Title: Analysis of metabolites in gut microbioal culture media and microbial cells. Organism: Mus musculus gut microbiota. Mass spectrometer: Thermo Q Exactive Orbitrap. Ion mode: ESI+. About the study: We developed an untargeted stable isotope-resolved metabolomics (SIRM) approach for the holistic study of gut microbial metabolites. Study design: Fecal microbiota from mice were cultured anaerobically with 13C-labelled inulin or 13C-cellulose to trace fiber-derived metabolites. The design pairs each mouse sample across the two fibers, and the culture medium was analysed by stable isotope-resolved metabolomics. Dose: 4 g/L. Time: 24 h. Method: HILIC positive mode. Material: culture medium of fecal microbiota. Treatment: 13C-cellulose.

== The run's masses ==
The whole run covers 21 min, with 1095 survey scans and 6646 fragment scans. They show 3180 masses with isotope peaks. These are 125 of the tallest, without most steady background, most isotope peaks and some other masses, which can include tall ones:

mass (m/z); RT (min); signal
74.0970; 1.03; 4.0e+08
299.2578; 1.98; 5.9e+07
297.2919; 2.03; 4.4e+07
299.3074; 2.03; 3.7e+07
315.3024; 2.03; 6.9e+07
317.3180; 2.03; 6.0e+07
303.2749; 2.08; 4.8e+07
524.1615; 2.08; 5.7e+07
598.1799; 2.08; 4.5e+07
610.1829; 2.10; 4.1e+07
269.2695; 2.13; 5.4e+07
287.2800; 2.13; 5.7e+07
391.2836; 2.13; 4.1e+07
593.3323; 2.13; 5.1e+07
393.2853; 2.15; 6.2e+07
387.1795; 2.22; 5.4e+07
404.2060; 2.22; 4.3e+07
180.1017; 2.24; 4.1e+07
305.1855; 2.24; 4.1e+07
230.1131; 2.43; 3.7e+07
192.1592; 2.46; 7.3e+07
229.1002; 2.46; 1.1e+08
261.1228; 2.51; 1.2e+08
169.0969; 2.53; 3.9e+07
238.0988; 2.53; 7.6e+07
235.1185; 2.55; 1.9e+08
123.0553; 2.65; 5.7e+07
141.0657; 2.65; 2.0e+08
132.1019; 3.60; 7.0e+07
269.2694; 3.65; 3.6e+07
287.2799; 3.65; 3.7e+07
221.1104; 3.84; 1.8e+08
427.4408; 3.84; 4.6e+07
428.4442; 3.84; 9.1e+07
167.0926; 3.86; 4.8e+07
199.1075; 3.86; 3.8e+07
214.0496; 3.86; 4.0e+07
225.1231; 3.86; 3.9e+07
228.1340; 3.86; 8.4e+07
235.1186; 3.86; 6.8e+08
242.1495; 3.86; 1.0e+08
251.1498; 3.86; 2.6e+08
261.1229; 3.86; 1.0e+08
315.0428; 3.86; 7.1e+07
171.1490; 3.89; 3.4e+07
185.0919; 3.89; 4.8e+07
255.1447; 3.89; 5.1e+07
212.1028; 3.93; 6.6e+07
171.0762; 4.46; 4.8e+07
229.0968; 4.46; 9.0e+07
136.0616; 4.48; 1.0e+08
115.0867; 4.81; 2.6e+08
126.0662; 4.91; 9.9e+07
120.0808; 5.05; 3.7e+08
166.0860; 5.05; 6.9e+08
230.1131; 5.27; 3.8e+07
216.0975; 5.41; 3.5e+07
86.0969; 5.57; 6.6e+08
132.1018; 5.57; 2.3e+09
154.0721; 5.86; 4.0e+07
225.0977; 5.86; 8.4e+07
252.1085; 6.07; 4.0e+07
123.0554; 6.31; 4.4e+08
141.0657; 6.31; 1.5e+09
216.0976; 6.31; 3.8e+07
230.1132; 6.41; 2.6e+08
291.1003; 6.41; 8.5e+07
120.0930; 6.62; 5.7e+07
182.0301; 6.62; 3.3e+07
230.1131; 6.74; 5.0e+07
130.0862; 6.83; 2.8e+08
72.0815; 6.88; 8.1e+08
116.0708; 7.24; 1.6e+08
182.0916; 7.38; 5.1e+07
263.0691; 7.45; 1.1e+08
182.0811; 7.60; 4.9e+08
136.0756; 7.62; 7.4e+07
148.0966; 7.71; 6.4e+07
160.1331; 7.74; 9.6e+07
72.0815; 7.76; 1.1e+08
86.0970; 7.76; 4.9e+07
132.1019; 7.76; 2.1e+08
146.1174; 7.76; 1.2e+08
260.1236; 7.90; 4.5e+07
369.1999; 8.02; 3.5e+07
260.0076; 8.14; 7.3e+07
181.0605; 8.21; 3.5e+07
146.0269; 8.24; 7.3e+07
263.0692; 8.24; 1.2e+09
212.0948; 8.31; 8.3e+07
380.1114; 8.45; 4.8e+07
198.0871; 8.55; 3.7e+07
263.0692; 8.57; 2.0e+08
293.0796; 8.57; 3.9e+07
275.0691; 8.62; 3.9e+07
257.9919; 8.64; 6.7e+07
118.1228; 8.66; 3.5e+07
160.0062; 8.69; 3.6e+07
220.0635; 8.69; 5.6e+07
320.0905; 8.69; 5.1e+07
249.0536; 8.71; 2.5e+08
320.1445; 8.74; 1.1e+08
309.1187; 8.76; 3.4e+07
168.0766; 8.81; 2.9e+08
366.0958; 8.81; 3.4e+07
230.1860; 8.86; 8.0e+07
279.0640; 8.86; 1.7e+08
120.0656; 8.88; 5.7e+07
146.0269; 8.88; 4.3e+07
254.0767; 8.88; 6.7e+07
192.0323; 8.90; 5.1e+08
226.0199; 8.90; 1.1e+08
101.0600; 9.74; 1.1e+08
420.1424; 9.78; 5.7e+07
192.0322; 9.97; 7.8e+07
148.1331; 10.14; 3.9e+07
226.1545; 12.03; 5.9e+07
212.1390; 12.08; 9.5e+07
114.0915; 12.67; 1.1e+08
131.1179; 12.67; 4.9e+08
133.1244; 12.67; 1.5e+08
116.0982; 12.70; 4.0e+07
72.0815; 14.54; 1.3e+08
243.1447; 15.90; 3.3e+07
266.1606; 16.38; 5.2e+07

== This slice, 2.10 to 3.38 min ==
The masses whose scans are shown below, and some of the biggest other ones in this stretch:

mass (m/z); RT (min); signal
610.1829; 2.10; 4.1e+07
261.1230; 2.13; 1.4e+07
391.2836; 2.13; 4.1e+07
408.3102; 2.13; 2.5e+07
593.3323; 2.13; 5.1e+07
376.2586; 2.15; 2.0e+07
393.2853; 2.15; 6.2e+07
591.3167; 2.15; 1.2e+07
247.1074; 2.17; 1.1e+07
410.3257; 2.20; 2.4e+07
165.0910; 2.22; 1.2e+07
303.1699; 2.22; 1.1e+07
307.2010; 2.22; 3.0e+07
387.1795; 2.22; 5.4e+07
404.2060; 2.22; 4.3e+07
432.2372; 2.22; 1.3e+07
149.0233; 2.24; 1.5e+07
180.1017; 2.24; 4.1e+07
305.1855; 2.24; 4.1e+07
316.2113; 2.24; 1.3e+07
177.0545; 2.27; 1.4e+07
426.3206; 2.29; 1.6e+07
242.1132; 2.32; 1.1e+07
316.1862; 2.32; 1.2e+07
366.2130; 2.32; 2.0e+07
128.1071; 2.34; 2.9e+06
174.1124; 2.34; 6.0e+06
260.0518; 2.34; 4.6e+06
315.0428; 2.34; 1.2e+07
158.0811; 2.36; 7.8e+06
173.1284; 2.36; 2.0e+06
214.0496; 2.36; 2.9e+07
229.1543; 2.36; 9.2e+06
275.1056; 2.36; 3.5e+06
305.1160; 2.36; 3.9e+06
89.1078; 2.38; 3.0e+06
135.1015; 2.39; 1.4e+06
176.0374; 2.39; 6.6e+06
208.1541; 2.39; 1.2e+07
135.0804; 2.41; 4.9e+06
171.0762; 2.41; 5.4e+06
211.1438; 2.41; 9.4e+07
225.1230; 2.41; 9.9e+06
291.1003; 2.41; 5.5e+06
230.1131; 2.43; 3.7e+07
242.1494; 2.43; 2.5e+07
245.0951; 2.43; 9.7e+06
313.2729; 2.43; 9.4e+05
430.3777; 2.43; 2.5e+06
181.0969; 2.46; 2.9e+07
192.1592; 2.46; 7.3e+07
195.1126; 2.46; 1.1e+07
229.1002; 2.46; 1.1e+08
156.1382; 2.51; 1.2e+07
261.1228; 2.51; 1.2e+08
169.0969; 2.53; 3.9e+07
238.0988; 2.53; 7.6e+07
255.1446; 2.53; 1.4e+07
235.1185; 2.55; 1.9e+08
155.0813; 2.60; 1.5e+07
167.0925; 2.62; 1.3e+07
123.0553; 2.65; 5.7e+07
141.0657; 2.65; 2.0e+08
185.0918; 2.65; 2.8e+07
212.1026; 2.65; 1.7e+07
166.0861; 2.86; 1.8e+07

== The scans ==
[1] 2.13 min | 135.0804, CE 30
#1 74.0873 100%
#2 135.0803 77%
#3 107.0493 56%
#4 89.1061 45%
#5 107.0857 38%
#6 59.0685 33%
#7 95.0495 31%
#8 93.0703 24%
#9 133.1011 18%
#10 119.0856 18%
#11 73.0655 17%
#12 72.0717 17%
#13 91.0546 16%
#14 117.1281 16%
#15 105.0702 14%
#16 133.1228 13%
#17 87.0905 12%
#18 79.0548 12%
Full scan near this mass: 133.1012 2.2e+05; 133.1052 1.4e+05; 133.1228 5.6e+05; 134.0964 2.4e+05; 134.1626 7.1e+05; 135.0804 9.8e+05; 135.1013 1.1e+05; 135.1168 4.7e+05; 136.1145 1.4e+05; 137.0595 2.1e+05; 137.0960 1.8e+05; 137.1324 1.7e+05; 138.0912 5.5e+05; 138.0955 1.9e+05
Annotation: C9H11O+; most likely C9H10O as [M+H]+. No structure assigned.

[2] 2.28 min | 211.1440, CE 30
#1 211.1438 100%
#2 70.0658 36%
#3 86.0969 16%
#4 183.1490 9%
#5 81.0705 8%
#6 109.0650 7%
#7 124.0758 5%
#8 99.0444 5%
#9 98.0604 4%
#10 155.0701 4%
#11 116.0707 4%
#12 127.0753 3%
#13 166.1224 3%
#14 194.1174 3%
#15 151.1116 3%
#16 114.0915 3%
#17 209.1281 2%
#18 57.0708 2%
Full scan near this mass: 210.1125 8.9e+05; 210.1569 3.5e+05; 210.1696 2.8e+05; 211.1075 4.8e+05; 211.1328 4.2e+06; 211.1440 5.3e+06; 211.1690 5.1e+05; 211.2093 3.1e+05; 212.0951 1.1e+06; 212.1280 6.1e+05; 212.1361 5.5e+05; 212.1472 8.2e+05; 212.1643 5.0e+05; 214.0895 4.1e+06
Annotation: Likely Cyclo(proline-leucine), CC(C)CC1NC(=O)C2CCCN2C1=O or a close isomer (C11H18N2O2, [M+H]+). The spectrum may be mixed.
Annotated peaks: 211.1438: C11H19N2O2+ precursor; 194.1174: C11H16NO2+; 183.1490: C10H19N2O+; 166.1224: C10H16NO+; 151.1116: C10H15O+; 127.0753: C7H11O2+; 124.0758: C7H10NO+; 116.0707: C5H10NO2+; 114.0915: C6H12NO+; 109.0650: C7H9O+; 99.0444: C5H7O2+; 98.0604: C5H8NO+; 86.0969: C5H12N+; 81.0705: C6H9+; 70.0658: C4H8N+; 57.0708: C4H9+

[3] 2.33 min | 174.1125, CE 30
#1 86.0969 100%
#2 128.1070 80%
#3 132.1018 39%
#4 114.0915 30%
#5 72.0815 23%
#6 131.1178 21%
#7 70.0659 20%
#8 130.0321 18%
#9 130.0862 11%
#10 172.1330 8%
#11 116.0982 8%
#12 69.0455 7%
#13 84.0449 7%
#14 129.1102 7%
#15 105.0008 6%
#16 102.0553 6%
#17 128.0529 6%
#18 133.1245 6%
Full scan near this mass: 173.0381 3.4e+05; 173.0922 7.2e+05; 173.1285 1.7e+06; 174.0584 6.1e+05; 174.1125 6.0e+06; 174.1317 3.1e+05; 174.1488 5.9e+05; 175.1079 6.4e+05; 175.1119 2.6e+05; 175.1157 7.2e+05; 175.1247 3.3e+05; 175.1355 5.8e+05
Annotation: C8H16NO3+; most likely C8H15NO3 as [M+H]+. No structure assigned.
Annotated peaks: 132.1018: C6H14NO2+; 130.0862: C6H12NO2+; 128.1070: C7H14NO+; 114.0915: C6H12NO+; 102.0553: C4H8NO2+; 86.0969: C5H12N+; 84.0449: C4H6NO+; 72.0815: C4H10N+; 70.0659: C4H8N+
Candidates for C8H15NO3 [M+H]+, with the chance of each: N-acetyl-l-leucine, CC(=O)NC(CC(C)C)C(=O)O: 25%; N-Acetyl-allo-isoleucine, CCC(C)C(NC(C)=O)C(=O)O: 8%; N-acetyl-d-norleucine, CCCCC(NC(C)=O)C(=O)O: 5%; other: 62%

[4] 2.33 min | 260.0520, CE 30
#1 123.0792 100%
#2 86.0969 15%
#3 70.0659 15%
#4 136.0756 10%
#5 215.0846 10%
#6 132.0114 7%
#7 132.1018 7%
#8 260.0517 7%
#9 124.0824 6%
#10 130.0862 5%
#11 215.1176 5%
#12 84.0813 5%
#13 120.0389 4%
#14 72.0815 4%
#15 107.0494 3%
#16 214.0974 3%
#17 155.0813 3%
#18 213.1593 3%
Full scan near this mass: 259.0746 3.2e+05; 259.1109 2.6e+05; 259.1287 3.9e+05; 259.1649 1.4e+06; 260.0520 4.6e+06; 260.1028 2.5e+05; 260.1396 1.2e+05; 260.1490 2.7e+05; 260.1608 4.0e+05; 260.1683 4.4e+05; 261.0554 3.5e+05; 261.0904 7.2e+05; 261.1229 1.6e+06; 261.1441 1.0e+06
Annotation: Ranked ion formulas (unconfirmed): C9H14N3O2S2+ 0.67. Under C9H14N3O2S2+: assigned ions: 136.0756 C8H10NO+, 132.0114 C4H6NO2S+, 130.0862 C6H12NO2+, 86.0969 C5H12N+, 84.0813 C5H10N+, 72.0815 C4H10N+, 70.0659 C4H8N+.

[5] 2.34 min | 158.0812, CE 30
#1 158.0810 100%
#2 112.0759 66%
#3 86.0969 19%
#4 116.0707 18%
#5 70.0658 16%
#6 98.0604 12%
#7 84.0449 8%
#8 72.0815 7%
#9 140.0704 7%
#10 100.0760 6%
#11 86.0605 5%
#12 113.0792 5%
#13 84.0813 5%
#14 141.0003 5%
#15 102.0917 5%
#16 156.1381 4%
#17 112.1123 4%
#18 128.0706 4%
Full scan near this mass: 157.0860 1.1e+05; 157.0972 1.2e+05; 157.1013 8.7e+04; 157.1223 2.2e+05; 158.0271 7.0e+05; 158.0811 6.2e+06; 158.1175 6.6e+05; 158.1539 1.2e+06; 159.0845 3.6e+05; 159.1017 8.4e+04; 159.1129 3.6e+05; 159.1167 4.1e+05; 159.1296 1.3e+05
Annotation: C7H12NO3+; most likely C7H11NO3 as [M+H]+. No structure assigned.
Annotated peaks: 158.0810: C7H12NO3+ precursor; 140.0704: C7H10NO2+; 128.0706: C6H10NO2+; 116.0707: C5H10NO2+; 112.0759: C6H10NO+; 102.0917: C5H12NO+; 100.0760: C5H10NO+; 98.0604: C5H8NO+; 86.0969: C5H12N+; 86.0605: C4H8NO+; 84.0813: C5H10N+; 84.0449: C4H6NO+; 72.0815: C4H10N+; 70.0658: C4H8N+

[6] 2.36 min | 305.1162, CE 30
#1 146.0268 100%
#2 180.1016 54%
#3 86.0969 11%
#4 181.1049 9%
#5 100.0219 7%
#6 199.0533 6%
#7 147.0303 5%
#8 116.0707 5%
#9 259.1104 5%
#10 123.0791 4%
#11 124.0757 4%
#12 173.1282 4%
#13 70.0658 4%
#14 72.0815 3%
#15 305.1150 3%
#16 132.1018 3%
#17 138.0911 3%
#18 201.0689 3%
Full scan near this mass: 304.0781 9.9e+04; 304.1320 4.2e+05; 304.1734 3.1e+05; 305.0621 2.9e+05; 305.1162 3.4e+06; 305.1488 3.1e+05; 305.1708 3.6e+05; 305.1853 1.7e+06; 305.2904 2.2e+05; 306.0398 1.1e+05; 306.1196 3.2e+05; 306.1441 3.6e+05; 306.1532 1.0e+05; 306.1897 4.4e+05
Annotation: C12H21N2O5S+; most likely C12H20N2O5S as [M+H]+. No structure assigned. Likely class: Carboxylic acids and derivatives.
Annotated peaks: 305.1150: C12H21N2O5S+ precursor; 259.1104: C11H19N2O3S+; 199.0533: C8H11N2O2S+; 180.1016: C10H14NO2+; 146.0268: C5H8NO2S+; 124.0757: C7H10NO+; 116.0707: C5H10NO2+; 100.0219: C4H6NS+; 86.0969: C5H12N+

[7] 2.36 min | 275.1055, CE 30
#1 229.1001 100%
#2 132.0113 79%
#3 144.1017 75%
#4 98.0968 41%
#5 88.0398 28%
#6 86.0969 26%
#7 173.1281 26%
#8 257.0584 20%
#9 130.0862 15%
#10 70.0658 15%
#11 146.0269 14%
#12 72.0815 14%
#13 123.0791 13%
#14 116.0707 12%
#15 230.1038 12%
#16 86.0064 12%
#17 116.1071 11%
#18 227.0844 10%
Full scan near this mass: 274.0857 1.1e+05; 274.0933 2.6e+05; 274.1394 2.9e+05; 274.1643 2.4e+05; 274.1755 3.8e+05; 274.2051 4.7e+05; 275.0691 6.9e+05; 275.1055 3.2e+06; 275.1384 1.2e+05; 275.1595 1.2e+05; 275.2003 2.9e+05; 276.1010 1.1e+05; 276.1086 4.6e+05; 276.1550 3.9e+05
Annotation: C11H19N2O4S+; most likely C11H18N2O4S as [M+H]+. No structure assigned.
Annotated peaks: 229.1001: C10H17N2O2S+; 227.0844: C10H15N2O2S+; 173.1281: C8H17N2O2+; 146.0269: C5H8NO2S+; 144.1017: C7H14NO2+; 132.0113: C4H6NO2S+; 130.0862: C6H12NO2+; 116.1071: C6H14NO+; 116.0707: C5H10NO2+; 98.0968: C6H12N+; 88.0398: C3H6NO2+; 86.0969: C5H12N+; 86.0064: C3H4NS+; 72.0815: C4H10N+; 70.0658: C4H8N+

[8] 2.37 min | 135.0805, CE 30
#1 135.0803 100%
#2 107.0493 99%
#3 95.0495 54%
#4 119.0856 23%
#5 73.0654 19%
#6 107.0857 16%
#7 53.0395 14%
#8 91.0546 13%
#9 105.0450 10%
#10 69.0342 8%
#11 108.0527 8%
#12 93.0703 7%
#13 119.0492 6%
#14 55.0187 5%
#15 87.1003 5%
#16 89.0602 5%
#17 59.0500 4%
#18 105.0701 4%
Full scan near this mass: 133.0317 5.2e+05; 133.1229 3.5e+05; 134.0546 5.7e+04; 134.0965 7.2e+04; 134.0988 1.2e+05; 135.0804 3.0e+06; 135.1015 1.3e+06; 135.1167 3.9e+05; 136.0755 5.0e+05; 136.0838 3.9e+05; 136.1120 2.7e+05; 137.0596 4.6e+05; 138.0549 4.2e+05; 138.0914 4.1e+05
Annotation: Ion formula C9H11O+; adduct and structure open.
Annotated peaks: 135.0803: C9H11O+ precursor; 119.0492: C8H7O+; 107.0857: C8H11+; 107.0493: C7H7O+; 105.0701: C8H9+; 95.0495: C6H7O+; 93.0703: C7H9+; 91.0546: C7H7+; 69.0342: C4H5O+; 59.0500: C3H7O+; 55.0187: C3H3O+; 53.0395: C4H5+

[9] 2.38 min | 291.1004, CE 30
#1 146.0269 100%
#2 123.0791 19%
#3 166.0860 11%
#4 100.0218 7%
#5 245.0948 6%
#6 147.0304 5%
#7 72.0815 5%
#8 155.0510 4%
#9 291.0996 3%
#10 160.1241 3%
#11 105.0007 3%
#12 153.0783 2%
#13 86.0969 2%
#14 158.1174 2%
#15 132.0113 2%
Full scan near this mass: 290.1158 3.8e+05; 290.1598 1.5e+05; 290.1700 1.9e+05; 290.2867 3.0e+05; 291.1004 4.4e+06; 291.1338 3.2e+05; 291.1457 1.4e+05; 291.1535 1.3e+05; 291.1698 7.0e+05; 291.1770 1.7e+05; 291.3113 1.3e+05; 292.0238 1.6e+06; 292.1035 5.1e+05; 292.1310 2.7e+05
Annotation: C11H19N2O5S+; most likely C11H18N2O5S as [M+H]+. No structure assigned.
Annotated peaks: 291.0996: C11H19N2O5S+ precursor; 245.0948: C10H17N2O3S+; 166.0860: C9H12NO2+; 146.0269: C5H8NO2S+; 100.0218: C4H6NS+; 72.0815: C4H10N+

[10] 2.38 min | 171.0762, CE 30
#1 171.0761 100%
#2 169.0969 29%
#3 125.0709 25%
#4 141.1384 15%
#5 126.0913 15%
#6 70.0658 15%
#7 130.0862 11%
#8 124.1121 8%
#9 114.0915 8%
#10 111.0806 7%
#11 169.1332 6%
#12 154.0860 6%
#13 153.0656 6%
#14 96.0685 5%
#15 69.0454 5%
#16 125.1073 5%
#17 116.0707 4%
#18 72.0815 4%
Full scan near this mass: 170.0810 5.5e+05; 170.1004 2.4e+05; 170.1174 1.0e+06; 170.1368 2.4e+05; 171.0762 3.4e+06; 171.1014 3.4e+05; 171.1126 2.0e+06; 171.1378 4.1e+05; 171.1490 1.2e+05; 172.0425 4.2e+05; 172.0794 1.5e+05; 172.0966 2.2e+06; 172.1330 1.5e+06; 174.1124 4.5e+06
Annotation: Best ion formula, uncertain: C7H11N2O3+. This spectrum alone may not be enough to confirm it.

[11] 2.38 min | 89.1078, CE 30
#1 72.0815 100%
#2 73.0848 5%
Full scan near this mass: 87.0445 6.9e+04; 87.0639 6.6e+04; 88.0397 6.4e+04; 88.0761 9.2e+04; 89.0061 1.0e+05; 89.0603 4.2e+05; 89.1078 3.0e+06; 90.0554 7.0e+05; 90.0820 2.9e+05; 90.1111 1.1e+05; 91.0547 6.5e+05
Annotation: Likely Putrescine, NCCCCN (C4H12N2, [M+H]+). This scan alone may not settle the call.
Annotated peaks: 72.0815: C4H10N+
Candidates for C4H12N2 [M+H]+, with the chance of each: Putrescine, NCCCCN: 83%; other: 17%

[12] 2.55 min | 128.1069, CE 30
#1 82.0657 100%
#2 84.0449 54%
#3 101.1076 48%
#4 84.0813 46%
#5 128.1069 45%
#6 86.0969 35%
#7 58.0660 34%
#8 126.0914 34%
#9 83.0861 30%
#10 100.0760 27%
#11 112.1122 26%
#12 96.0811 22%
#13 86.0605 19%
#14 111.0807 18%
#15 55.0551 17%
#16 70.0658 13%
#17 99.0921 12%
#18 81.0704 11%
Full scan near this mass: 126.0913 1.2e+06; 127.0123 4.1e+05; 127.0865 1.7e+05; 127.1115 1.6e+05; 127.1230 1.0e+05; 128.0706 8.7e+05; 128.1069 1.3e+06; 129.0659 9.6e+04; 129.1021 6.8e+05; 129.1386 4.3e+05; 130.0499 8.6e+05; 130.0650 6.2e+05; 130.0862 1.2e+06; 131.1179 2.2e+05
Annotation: This mass peaks at the same time as that of scan 3, whose fragments include this mass, so it may be a piece broken off in the ion source. Without that clue: Ion formula C7H14NO+; adduct and structure open.
Annotated peaks: 128.1069: C7H14NO+ precursor; 111.0807: C7H11O+; 100.0760: C5H10NO+; 96.0811: C6H10N+; 86.0969: C5H12N+; 86.0605: C4H8NO+; 84.0813: C5H10N+; 84.0449: C4H6NO+; 83.0861: C6H11+; 82.0657: C5H8N+; 81.0704: C6H9+; 70.0658: C4H8N+; 58.0660: C3H8N+; 55.0551: C4H7+

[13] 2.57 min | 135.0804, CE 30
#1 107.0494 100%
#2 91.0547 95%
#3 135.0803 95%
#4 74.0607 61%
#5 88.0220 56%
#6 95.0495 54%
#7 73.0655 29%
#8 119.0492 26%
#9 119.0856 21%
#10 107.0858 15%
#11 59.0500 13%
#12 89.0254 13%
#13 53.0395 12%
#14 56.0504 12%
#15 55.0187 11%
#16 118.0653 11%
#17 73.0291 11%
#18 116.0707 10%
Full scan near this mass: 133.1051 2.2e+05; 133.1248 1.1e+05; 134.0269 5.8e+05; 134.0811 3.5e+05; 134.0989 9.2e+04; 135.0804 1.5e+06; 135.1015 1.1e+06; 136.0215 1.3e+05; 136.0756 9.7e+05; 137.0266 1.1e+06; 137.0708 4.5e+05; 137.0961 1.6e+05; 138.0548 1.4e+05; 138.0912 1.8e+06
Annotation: Ion formula C9H11O+; adduct and structure open.
Annotated peaks: 135.0803: C9H11O+ precursor; 119.0492: C8H7O+; 107.0858: C8H11+; 107.0494: C7H7O+; 95.0495: C6H7O+; 91.0547: C7H7+; 59.0500: C3H7O+; 55.0187: C3H3O+; 53.0395: C4H5+

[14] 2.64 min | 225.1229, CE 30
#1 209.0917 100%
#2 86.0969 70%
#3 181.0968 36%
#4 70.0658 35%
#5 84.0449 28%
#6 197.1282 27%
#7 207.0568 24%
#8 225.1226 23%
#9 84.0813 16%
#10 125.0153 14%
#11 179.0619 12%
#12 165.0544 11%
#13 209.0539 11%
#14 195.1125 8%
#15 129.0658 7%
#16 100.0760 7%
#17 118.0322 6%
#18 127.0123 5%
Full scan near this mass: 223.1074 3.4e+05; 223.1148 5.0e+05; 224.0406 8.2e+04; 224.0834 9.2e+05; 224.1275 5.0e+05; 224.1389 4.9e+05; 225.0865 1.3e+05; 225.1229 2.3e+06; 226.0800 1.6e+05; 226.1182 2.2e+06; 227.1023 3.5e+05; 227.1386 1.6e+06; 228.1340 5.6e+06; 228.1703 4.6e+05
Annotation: C11H17N2O3+; most likely C11H16N2O3 as [M+H]+. No structure assigned.
Annotated peaks: 225.1226: C11H17N2O3+ precursor; 209.0917: C10H13N2O3+; 197.1282: C10H17N2O2+; 195.1125: C10H15N2O2+; 181.0968: C9H13N2O2+; 165.0544: C9H9O3+; 129.0658: C5H9N2O2+; 100.0760: C5H10NO+; 86.0969: C5H12N+; 84.0813: C5H10N+; 84.0449: C4H6NO+; 70.0658: C4H8N+

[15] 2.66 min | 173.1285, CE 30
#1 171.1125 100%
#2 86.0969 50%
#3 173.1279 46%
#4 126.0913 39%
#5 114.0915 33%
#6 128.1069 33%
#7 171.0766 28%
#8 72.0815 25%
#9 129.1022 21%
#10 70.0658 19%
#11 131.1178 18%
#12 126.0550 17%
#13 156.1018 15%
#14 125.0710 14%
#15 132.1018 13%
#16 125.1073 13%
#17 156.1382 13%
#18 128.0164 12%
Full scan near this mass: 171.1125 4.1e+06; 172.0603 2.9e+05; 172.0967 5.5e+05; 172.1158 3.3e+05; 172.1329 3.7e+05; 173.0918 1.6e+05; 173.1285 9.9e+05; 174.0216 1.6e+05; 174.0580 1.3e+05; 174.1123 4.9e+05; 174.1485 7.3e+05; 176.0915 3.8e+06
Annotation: This mass peaks at the same time as that of scan 7, whose fragments include this mass, so it may be a piece formed before the scan. Without that clue: Ion formula C8H17N2O2+; adduct and structure open.
Annotated peaks: 173.1279: C8H17N2O2+ precursor; 156.1018: C8H14NO2+; 132.1018: C6H14NO2+; 131.1178: C6H15N2O+; 129.1022: C6H13N2O+; 128.1069: C7H14NO+; 126.0913: C7H12NO+; 125.1073: C7H13N2+; 125.0710: C6H9N2O+; 114.0915: C6H12NO+; 86.0969: C5H12N+; 72.0815: C4H10N+; 70.0658: C4H8N+

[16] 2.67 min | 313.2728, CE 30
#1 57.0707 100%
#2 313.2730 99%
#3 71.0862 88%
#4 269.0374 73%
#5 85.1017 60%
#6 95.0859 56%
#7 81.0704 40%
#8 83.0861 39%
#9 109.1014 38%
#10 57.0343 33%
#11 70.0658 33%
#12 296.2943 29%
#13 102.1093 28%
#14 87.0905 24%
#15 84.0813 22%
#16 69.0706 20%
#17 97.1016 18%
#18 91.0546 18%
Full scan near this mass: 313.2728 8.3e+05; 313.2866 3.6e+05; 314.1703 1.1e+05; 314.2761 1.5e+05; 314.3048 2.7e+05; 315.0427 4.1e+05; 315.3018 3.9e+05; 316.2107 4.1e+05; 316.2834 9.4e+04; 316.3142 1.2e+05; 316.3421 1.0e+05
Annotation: Low-mass fragments fit 109.1014 C8H13+, 97.1016 C7H13+, 95.0859 C7H11+, 91.0546 C7H7+, 85.1017 C6H13+, 84.0813 C5H10N+, 83.0861 C6H11+, 81.0704 C6H9+, 71.0862 C5H11+, 70.0658 C4H8N+, 69.0706 C5H9+, 57.0707 C4H9+, 57.0343 C3H5O+.

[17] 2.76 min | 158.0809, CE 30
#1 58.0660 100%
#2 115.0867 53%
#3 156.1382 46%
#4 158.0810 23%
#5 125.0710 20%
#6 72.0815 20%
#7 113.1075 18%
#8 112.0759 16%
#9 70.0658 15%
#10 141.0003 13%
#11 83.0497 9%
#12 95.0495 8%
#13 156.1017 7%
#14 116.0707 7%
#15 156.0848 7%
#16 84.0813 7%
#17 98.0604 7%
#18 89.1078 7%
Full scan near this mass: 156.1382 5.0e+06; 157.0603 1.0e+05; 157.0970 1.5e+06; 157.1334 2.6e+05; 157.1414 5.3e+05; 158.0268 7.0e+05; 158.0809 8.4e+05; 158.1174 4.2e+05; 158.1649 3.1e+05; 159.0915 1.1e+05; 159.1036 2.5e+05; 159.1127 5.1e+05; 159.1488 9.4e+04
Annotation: C7H12NO3+; most likely C7H11NO3 as [M+H]+. No structure assigned. The spectrum may be mixed.
Annotated peaks: 158.0810: C7H12NO3+ precursor; 116.0707: C5H10NO2+; 112.0759: C6H10NO+; 98.0604: C5H8NO+; 95.0495: C6H7O+; 84.0813: C5H10N+; 83.0497: C5H7O+; 72.0815: C4H10N+; 70.0658: C4H8N+; 58.0660: C3H8N+

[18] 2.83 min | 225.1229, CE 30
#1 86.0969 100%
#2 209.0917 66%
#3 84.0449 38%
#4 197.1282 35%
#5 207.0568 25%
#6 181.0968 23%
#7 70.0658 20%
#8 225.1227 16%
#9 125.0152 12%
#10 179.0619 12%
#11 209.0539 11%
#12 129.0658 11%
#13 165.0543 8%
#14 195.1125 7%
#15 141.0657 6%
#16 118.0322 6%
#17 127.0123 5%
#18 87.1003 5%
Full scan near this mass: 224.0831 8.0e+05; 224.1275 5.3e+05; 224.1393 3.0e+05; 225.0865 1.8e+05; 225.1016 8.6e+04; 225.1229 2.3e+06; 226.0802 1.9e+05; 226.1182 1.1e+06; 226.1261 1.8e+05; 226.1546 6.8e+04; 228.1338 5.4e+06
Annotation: C11H17N2O3+; most likely C11H16N2O3 as [M+H]+. No structure assigned.
Annotated peaks: 225.1227: C11H17N2O3+ precursor; 209.0917: C10H13N2O3+; 197.1282: C10H17N2O2+; 195.1125: C10H15N2O2+; 181.0968: C9H13N2O2+; 165.0543: C9H9O3+; 141.0657: C6H9N2O2+; 129.0658: C5H9N2O2+; 86.0969: C5H12N+; 84.0449: C4H6NO+; 70.0658: C4H8N+

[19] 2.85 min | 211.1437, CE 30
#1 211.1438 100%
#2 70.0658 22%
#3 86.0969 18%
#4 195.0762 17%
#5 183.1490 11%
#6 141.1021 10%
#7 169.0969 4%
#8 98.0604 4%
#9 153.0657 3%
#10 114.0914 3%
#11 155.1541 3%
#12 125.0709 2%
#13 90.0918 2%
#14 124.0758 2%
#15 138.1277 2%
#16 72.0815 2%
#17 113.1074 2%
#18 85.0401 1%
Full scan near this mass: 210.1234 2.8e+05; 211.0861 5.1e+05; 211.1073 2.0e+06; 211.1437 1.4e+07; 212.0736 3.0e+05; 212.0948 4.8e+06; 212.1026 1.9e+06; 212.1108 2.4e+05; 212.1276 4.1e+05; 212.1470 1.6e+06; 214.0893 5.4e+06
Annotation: C11H19N2O2+; most likely C11H18N2O2 as [M+H]+. No structure assigned. Likely class: Carboxylic acids and derivatives.
Annotated peaks: 211.1438: C11H19N2O2+ precursor; 183.1490: C10H19N2O+; 169.0969: C8H13N2O2+; 155.1541: C9H19N2+; 153.0657: C7H9N2O2+; 141.1021: C7H13N2O+; 138.1277: C9H16N+; 125.0709: C6H9N2O+; 124.0758: C7H10NO+; 114.0914: C6H12NO+; 113.1074: C6H13N2+; 98.0604: C5H8NO+; 90.0918: C4H12NO+; 86.0969: C5H12N+; 85.0401: C3H5N2O+; 72.0815: C4H10N+; 70.0658: C4H8N+

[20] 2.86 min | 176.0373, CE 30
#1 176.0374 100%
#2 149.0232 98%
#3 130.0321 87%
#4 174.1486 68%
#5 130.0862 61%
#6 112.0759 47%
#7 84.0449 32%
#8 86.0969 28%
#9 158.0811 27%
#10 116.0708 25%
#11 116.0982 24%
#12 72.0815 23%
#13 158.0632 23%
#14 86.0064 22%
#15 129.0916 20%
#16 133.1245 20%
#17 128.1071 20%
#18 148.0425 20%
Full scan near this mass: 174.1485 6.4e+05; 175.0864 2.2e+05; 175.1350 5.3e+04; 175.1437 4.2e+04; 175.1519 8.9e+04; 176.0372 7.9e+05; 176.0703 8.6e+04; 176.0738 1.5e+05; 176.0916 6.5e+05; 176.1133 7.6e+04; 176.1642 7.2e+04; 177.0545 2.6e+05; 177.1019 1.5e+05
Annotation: Best ion formula, uncertain: C6H10NO3S+. Another ion of the same compound would help confirm this. The spectrum may be mixed.

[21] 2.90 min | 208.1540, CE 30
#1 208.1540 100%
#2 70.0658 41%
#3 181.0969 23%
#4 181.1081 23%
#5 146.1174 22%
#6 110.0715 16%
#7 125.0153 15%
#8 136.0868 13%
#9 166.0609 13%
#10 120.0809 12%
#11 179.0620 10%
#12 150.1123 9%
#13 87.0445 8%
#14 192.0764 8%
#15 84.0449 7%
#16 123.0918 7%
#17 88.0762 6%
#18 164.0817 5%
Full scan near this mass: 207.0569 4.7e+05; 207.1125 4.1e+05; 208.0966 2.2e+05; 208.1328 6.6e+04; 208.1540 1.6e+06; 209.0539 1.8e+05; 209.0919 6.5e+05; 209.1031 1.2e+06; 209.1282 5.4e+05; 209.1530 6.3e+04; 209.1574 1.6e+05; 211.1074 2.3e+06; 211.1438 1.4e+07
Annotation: C9H22NO4+; most likely C9H21NO4 as [M+H]+. No structure assigned.

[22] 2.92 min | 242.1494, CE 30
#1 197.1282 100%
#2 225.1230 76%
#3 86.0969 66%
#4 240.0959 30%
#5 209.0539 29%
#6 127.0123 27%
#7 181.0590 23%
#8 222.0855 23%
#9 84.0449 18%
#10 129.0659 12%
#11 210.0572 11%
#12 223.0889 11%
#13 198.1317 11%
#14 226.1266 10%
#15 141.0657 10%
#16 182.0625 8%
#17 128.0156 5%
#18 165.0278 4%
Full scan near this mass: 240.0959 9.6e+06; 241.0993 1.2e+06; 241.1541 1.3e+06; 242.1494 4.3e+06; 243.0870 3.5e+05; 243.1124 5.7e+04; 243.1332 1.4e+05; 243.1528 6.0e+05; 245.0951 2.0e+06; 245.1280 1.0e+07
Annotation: Tentatively CC(C)CC1NC(=O)C(CCC(N)=O)NC1=O or a related isomer (C11H19N3O3, [M+H]+).
Annotated peaks: 225.1230: C11H17N2O3+; 197.1282: C10H17N2O2+; 141.0657: C6H9N2O2+; 129.0659: C5H9N2O2+; 86.0969: C5H12N+; 84.0449: C4H6NO+
Candidates for C11H19N3O3 [M+H]+, with the chance of each: CC(C)CC1NC(=O)C(CCC(N)=O)NC1=O: 34%; other: 66%

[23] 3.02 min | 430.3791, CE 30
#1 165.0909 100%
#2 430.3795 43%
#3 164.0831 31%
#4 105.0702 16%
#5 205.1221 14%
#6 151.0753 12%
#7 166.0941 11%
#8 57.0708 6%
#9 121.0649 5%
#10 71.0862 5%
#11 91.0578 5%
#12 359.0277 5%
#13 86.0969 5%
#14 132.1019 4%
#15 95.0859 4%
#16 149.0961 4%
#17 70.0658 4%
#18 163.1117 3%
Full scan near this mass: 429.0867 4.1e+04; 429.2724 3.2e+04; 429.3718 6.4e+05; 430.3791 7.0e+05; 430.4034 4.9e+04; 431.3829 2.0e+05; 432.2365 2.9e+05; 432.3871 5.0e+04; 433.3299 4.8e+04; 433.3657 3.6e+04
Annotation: Ranked ion formulas (unconfirmed): C27H48N3O+ 0.86; C25H53NO2P+ 0.11. If right, neutral C27H47N3O, [M+H]+. Under C27H48N3O+: assigned ions: 164.0831 C8H10N3O+, 121.0649 C8H9O+, 105.0702 C8H9+, 95.0859 C7H11+, 86.0969 C5H12N+, 71.0862 C5H11+, 57.0708 C4H9+.

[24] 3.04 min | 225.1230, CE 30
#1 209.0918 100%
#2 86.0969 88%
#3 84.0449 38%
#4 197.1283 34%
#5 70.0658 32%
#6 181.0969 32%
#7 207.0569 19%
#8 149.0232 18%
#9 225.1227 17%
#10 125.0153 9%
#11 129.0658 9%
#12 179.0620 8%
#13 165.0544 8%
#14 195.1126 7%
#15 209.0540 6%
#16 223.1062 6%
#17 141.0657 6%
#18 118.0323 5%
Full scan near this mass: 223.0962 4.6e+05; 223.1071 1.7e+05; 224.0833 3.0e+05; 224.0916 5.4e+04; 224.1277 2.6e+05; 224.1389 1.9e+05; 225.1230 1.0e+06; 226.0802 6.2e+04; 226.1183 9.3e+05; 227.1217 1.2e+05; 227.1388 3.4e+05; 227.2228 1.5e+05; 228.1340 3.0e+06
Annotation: Elutes with scan 22, and the two masses fit one molecule, C11H19N3O3, as [M+H]+ there and [M+H-NH3]+ here. That would make the ion C11H17N2O3+.
Annotated peaks: 225.1227: C11H17N2O3+ precursor; 209.0918: C10H13N2O3+; 197.1283: C10H17N2O2+; 195.1126: C10H15N2O2+; 181.0969: C9H13N2O2+; 165.0544: C9H9O3+; 141.0657: C6H9N2O2+; 129.0658: C5H9N2O2+; 86.0969: C5H12N+; 84.0449: C4H6NO+; 70.0658: C4H8N+

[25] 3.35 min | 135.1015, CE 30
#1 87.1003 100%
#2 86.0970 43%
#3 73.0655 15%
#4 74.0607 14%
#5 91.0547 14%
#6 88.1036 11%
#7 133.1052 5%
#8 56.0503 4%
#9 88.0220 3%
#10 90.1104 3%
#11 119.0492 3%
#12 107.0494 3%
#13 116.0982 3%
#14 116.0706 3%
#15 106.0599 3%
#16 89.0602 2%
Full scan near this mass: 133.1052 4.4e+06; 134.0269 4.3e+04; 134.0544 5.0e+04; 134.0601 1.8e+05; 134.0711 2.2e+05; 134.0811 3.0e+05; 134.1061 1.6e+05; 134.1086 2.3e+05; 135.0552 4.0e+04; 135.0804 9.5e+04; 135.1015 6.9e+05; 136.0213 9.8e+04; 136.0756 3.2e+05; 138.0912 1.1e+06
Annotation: Low-mass fragments fit 86.0970 C5H12N+, 74.0607 C3H8NO+, 73.0655 C4H9O+.

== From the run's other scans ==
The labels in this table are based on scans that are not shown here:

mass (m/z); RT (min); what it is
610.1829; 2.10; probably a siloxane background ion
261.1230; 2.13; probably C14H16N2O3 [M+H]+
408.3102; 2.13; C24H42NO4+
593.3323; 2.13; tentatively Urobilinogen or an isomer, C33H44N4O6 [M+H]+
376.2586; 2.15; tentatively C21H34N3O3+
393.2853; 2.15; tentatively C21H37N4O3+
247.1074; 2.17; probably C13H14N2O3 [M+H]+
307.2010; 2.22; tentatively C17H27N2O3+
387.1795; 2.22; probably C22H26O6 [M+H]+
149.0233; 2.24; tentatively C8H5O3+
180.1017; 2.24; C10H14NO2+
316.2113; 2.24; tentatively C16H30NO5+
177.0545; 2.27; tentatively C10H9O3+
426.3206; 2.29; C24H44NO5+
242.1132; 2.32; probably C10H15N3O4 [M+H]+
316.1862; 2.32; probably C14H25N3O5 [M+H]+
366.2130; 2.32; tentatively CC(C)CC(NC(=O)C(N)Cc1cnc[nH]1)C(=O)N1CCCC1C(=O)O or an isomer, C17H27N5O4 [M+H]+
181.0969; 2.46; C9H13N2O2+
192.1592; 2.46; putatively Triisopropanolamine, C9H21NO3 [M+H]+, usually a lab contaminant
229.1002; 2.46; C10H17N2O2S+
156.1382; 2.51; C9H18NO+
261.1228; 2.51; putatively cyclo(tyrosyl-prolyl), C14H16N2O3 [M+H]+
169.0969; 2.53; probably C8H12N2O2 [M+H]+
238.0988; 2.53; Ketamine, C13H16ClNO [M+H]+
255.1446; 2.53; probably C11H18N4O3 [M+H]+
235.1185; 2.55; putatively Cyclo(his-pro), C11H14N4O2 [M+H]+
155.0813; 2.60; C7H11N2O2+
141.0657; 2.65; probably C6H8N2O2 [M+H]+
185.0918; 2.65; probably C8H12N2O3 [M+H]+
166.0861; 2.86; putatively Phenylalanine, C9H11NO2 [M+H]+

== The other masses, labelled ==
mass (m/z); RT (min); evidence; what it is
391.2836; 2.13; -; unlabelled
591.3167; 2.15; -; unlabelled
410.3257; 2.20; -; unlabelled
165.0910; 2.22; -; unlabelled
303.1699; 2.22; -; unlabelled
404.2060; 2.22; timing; probably [M+NH4]+ of the molecule that gives 387.1795 (C22H26O6)
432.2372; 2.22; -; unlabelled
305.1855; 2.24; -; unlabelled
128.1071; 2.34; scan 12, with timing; C7H14NO+, probably an in-source fragment of the molecule that gives 174.1124 (C8H15NO3)
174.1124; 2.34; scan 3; probably C8H15NO3 [M+H]+
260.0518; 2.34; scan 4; unlabelled
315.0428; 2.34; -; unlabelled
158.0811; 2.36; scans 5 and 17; probably C7H11NO3 [M+H]+
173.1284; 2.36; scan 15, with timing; C8H17N2O2+, probably an in-source fragment of the molecule that gives 275.1056 (C11H18N2O4S)
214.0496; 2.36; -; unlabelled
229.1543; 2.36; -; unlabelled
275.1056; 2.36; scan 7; probably C11H18N2O4S [M+H]+
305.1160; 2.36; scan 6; probably C12H20N2O5S [M+H]+
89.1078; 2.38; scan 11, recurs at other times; likely Putrescine, C4H12N2 [M+H]+ (perhaps background, or a peak's tail)
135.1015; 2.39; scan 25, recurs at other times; unlabelled (perhaps background, or a peak's tail)
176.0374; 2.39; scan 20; tentatively C6H10NO3S+ (the spectrum may be mixed)
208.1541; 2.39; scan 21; probably C9H21NO4 [M+H]+
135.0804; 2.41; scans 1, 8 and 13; probably C9H10O [M+H]+
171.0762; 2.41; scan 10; tentatively C7H11N2O3+
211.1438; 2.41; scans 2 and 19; likely Cyclo(proline-leucine) or an isomer, C11H18N2O2 [M+H]+ (the spectrum may be mixed)
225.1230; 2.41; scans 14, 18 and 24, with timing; probably [M+H-NH3]+ of the molecule that gives 242.1494 (tentatively CC(C)CC1NC(=O)C(CCC(N)=O)NC1=O or an isomer)
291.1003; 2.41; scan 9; probably C11H18N2O5S [M+H]+
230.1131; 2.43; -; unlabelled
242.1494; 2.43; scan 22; tentatively CC(C)CC1NC(=O)C(CCC(N)=O)NC1=O or an isomer, C11H19N3O3 [M+H]+
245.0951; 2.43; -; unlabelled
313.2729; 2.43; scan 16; unlabelled
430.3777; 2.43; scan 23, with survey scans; probably an isotope peak of 429.3717
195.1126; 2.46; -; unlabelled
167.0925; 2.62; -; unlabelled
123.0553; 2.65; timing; probably [M+H-H2O]+ of the molecule that gives 141.0657 (C6H8N2O2)
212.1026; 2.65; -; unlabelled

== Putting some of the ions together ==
- At 2.22 min, 2 masses probably come from one molecule, C22H26O6: 387.1795 [M+H]+ and 404.2060 [M+NH4]+.
- At 2.34 min, 2 masses probably come from one molecule, C8H15NO3: 174.1124 [M+H]+ and 128.1071 fragment.
- At 2.36 min, 2 masses probably come from one molecule, C11H18N2O4S: 275.1056 [M+H]+ and 173.1284 fragment.
- At 2.43 min, 2 masses probably come from one molecule, tentatively CC(C)CC1NC(=O)C(CCC(N)=O)NC1=O or an isomer (C11H19N3O3): 242.1494 [M+H]+ and 225.1230 [M+H-NH3]+.
- At 2.65 min, 2 masses probably come from one molecule, C6H8N2O2: 141.0657 [M+H]+ and 123.0553 [M+H-H2O]+.